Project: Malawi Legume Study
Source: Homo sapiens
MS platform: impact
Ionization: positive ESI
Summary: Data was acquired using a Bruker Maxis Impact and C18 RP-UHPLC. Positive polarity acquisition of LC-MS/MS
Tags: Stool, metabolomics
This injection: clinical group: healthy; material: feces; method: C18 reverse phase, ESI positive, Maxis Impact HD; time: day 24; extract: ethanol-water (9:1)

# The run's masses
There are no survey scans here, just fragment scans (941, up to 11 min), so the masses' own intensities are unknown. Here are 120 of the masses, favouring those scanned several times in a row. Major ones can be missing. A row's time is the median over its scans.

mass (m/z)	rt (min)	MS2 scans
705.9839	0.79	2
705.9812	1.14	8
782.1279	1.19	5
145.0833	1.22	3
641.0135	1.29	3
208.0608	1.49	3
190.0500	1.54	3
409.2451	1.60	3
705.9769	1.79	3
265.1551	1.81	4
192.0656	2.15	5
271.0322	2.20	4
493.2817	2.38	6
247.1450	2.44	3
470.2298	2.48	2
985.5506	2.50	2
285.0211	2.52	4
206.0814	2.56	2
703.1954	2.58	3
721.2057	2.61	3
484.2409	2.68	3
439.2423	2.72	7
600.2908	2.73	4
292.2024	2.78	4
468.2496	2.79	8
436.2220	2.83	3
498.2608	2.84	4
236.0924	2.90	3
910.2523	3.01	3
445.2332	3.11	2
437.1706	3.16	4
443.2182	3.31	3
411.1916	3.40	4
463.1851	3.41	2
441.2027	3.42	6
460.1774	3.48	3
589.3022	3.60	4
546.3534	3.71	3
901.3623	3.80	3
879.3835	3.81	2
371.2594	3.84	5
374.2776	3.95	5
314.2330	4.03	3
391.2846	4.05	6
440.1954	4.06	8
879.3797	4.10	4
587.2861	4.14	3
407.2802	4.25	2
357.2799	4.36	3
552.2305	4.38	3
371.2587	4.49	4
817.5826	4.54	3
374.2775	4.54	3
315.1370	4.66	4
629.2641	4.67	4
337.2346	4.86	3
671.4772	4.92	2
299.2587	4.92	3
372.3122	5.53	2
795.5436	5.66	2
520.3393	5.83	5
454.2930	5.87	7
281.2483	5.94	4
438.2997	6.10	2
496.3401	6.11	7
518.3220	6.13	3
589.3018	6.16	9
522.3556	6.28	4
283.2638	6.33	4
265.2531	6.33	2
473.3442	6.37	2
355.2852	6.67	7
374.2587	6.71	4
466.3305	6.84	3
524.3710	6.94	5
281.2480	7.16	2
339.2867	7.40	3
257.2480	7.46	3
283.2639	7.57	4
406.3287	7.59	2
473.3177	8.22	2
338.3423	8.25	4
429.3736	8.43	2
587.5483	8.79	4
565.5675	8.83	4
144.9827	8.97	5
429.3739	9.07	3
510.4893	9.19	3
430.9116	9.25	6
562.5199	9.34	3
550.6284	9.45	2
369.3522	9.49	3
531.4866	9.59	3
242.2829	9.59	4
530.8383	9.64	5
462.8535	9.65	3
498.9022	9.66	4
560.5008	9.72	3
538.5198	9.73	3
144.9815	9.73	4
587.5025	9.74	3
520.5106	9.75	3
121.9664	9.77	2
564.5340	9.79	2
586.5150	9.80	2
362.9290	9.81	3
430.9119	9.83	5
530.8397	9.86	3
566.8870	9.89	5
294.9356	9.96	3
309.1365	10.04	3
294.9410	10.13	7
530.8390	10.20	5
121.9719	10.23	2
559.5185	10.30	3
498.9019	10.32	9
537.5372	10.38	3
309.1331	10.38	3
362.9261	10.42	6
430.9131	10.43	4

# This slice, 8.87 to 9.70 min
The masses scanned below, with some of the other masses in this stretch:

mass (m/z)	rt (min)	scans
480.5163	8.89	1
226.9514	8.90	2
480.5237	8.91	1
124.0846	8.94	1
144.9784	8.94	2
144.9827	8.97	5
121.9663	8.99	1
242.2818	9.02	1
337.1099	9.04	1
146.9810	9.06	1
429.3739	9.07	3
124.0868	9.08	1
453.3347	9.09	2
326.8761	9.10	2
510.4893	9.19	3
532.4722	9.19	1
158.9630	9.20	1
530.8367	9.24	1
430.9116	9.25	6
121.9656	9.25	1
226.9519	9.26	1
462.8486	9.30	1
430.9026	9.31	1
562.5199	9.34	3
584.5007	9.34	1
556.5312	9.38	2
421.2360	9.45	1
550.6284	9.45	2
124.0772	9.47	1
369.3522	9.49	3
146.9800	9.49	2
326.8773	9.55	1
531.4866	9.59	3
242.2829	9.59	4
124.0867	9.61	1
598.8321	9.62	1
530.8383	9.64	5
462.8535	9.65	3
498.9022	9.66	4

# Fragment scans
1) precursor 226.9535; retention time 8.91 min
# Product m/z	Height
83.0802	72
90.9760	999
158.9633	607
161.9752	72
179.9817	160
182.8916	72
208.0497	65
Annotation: Likely salt cluster ion.

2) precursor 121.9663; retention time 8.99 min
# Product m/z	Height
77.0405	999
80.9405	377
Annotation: Likely inorganic or metal-containing ion. A better scan would help confirm this.

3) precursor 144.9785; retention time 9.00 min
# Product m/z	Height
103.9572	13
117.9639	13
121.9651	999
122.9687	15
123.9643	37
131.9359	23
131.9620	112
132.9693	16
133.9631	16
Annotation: Likely inorganic or metal-containing ion.

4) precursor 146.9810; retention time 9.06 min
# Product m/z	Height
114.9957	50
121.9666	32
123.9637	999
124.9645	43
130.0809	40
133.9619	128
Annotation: Likely inorganic or metal-containing ion.

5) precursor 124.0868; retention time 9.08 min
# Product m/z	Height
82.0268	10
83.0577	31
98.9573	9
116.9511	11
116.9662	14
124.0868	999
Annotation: Ion formula probably C6H10N3+.

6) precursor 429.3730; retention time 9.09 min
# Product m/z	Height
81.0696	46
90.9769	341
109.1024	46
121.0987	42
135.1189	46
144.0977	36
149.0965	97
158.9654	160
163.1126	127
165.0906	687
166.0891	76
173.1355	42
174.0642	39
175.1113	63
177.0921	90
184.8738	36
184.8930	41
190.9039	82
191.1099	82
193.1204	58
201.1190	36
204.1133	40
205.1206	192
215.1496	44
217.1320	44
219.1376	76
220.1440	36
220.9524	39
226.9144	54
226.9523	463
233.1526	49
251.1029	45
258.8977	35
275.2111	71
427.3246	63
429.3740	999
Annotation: Composition C29H49O2+; not identified further. A better scan would help confirm this.

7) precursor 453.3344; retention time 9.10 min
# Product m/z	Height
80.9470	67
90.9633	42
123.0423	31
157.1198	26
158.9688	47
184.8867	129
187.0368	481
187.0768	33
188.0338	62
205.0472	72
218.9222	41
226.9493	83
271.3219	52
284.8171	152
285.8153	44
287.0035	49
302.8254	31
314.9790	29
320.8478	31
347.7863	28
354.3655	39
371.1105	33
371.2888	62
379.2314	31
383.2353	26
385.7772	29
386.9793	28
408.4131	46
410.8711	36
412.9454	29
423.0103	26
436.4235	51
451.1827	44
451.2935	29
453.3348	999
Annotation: Ion formula probably C30H45O3+. A better scan would help confirm this.

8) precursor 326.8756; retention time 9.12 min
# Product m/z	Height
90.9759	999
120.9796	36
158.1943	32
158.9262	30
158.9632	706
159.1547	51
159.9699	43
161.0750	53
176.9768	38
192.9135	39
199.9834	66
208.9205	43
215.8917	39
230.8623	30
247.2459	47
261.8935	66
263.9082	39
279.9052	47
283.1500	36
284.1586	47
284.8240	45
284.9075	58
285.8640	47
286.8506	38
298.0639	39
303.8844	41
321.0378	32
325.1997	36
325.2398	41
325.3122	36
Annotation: Likely inorganic or metal-containing ion.

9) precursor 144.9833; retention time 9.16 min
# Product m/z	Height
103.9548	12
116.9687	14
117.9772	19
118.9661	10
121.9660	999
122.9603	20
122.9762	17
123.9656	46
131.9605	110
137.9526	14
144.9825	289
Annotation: Likely inorganic or metal-containing ion.

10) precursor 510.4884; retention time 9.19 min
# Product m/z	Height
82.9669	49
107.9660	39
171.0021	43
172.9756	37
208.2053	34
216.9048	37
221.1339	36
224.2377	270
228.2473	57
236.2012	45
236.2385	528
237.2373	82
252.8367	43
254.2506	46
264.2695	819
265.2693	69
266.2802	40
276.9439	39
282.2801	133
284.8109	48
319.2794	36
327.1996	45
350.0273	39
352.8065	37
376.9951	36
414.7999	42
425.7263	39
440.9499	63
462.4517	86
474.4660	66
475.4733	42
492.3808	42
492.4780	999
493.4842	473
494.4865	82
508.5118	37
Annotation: Cer 32:1;O2, C32H63NO3, [M+H]+; ceramide by its class-specific fragments.
Fragment ions:
  492.4780 = C32H62NO2+
  474.4660 = C32H60NO+
  236.2012 = C15H26NO+
  224.2377 = C15H30N+

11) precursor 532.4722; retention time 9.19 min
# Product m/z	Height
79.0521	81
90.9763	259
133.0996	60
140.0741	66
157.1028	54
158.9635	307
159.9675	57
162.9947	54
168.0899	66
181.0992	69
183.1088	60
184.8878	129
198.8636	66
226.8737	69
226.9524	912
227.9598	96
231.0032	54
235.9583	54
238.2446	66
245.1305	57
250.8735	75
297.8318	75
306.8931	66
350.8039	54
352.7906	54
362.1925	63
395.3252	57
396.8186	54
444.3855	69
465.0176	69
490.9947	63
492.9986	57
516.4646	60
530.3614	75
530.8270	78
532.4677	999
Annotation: Appears at about the same time as scan 10, and together they fit one molecule, C32H63NO3, as [M+H]+ there and [M+Na]+ here. That would make the ion C32H63NNaO3+.

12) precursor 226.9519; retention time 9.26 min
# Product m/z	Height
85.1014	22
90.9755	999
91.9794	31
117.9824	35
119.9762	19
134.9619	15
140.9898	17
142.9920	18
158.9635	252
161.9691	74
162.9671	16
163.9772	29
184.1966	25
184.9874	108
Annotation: Likely salt cluster ion.

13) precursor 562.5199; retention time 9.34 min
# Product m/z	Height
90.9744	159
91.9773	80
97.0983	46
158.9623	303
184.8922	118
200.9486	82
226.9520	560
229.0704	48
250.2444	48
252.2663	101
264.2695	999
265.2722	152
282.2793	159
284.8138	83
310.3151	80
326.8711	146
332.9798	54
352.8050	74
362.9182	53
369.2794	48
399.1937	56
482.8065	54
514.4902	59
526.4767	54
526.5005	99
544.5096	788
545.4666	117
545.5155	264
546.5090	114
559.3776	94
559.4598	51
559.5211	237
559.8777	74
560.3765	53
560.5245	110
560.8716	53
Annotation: The fragments point to ceramide: Cer 18:1;O2/18:2, C36H67NO3, [M+H]+. Double-bond positions are not determined.
Fragment ions:
  544.5096 = C36H66NO2+
  282.2793 = C18H36NO+

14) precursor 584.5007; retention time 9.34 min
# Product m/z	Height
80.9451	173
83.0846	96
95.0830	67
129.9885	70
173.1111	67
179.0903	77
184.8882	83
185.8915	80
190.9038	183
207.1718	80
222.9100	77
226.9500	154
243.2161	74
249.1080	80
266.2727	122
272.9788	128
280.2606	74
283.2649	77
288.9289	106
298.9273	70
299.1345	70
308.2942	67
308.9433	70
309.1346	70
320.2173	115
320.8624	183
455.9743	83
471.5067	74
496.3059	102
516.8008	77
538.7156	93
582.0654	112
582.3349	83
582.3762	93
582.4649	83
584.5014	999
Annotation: Elutes with scan 13, and together they fit one molecule, C36H67NO3, as [M+H]+ there and [M+Na]+ here. That would make the ion C36H67NNaO3+.

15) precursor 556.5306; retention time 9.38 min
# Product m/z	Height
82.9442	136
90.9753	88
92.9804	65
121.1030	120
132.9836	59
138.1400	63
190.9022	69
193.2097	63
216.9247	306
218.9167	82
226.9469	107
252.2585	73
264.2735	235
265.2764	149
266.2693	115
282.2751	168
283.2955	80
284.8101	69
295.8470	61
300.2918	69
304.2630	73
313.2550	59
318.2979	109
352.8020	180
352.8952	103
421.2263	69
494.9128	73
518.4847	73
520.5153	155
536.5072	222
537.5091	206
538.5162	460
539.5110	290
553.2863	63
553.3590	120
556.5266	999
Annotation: C34H70NO4+; most likely C34H69NO4 as [M+H]+. No structure assigned.

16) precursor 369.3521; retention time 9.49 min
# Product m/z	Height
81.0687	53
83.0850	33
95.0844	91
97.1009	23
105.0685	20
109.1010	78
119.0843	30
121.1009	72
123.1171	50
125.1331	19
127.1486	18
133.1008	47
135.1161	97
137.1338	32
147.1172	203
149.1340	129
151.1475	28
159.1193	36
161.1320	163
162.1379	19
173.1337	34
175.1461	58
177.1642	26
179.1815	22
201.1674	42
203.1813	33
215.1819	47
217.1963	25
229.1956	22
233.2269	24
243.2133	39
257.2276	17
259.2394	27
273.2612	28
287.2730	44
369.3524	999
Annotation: [M+H-H2O]+ of C27H46O; best candidate, uncertain: Cholesterol, CC(C)CCCC(C)C1CCC2C3CC=C4CC(O)CCC4(C)C3CCC12C. Class: Steroids and steroid derivatives.
Ranked candidates for C27H46O [M+H-H2O]+:
  Cholesterol, CC(C)CCCC(C)C1CCC2C3CC=C4CC(O)CCC4(C)C3CCC12C 0.59
  something else 0.41
Fragment ions:
  369.3524 = precursor
  287.2730 = C21H35+
  233.2269 = C17H29+
  229.1956 = C17H25+
  177.1642 = C13H21+
  161.1320 = C12H17+
  151.1475 = C11H19+
  147.1172 = C11H15+
  135.1161 = C10H15+
  133.1008 = C10H13+
  127.1486 = C9H19+
  125.1331 = C9H17+
  123.1171 = C9H15+
  121.1009 = C9H13+
  109.1010 = C8H13+
  97.1009 = C7H13+
  95.0844 = C7H11+
  83.0850 = C6H11+

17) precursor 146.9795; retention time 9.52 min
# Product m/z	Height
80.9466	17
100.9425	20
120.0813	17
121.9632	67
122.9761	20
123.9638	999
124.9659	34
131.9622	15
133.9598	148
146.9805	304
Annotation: Likely inorganic or metal-containing ion.

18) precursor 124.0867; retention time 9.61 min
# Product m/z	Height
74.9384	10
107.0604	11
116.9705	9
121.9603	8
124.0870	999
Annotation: C6H10N3+; most likely C6H9N3 as [M+H]+. No structure assigned.

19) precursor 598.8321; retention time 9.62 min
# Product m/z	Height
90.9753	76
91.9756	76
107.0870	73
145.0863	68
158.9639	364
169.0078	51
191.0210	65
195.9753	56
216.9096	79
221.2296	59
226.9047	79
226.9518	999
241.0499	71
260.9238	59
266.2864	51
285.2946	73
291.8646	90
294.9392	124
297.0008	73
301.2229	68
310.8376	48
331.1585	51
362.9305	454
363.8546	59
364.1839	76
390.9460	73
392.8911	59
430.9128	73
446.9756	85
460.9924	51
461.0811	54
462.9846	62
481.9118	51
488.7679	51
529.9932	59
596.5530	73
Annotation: Likely inorganic or metal-containing ion.

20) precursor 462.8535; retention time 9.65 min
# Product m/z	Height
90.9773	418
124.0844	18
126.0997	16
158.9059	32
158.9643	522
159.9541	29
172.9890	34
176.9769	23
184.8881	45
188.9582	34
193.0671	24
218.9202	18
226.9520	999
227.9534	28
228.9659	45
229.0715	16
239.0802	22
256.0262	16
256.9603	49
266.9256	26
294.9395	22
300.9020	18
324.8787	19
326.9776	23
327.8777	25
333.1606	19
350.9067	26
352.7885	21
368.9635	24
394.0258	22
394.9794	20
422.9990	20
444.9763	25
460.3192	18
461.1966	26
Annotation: Likely inorganic or metal-containing ion.

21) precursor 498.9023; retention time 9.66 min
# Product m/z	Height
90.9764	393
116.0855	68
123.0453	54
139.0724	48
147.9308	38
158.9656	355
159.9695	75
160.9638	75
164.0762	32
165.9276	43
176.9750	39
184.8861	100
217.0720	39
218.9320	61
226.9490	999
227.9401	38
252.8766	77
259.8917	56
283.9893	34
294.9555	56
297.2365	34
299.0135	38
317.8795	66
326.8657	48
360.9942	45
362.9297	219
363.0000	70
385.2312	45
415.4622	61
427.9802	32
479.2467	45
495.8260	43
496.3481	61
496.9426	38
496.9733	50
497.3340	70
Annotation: Likely salt cluster ion.

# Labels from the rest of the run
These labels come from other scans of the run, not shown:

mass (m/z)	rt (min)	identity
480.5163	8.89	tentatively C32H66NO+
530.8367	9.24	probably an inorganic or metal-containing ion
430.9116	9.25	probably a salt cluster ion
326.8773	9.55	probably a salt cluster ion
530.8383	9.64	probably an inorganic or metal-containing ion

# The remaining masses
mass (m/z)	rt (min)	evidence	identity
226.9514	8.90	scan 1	probably a salt cluster ion
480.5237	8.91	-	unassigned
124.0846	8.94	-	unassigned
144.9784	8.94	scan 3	probably an inorganic or metal-containing ion
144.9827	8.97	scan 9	probably an inorganic or metal-containing ion
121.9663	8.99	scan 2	probably an inorganic or metal-containing ion
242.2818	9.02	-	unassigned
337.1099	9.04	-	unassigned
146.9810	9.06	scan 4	probably an inorganic or metal-containing ion
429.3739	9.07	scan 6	probably C29H49O2+
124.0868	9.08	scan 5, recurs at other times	tentatively C6H10N3+ (perhaps background, or a peak's tail)
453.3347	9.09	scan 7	tentatively C30H45O3+
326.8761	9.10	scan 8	probably an inorganic or metal-containing ion
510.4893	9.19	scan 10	Cer 32:1;O2, C32H63NO3 [M+H]+
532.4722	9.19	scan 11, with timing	probably [M+Na]+ of the molecule that gives 510.4893 (Cer 32:1;O2)
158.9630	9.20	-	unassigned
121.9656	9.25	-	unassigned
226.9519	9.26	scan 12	probably a salt cluster ion
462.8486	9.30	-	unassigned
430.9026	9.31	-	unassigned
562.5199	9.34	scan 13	Cer 18:1;O2/18:2, C36H67NO3 [M+H]+
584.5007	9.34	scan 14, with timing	probably [M+Na]+ of the molecule that gives 562.5199 (Cer 18:1;O2/18:2)
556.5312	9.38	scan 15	probably C34H69NO4 [M+H]+
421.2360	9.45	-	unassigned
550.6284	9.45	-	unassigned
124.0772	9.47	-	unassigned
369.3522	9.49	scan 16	tentatively Cholesterol, C27H46O [M+H-H2O]+
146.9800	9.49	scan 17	probably an inorganic or metal-containing ion
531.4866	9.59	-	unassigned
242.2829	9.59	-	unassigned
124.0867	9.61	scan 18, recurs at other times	probably C6H9N3 [M+H]+ (perhaps background, or a peak's tail)
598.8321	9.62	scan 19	probably an inorganic or metal-containing ion
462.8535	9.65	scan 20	probably an inorganic or metal-containing ion
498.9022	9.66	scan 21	probably a salt cluster ion

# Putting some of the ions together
- At 9.19 min, 2 masses probably come from one molecule, Cer 32:1;O2 (C32H63NO3): 510.4893 [M+H]+ and 532.4722 [M+Na]+.
- At 9.34 min, 2 masses probably come from one molecule, Cer 18:1;O2/18:2 (C36H67NO3): 562.5199 [M+H]+ and 584.5007 [M+Na]+.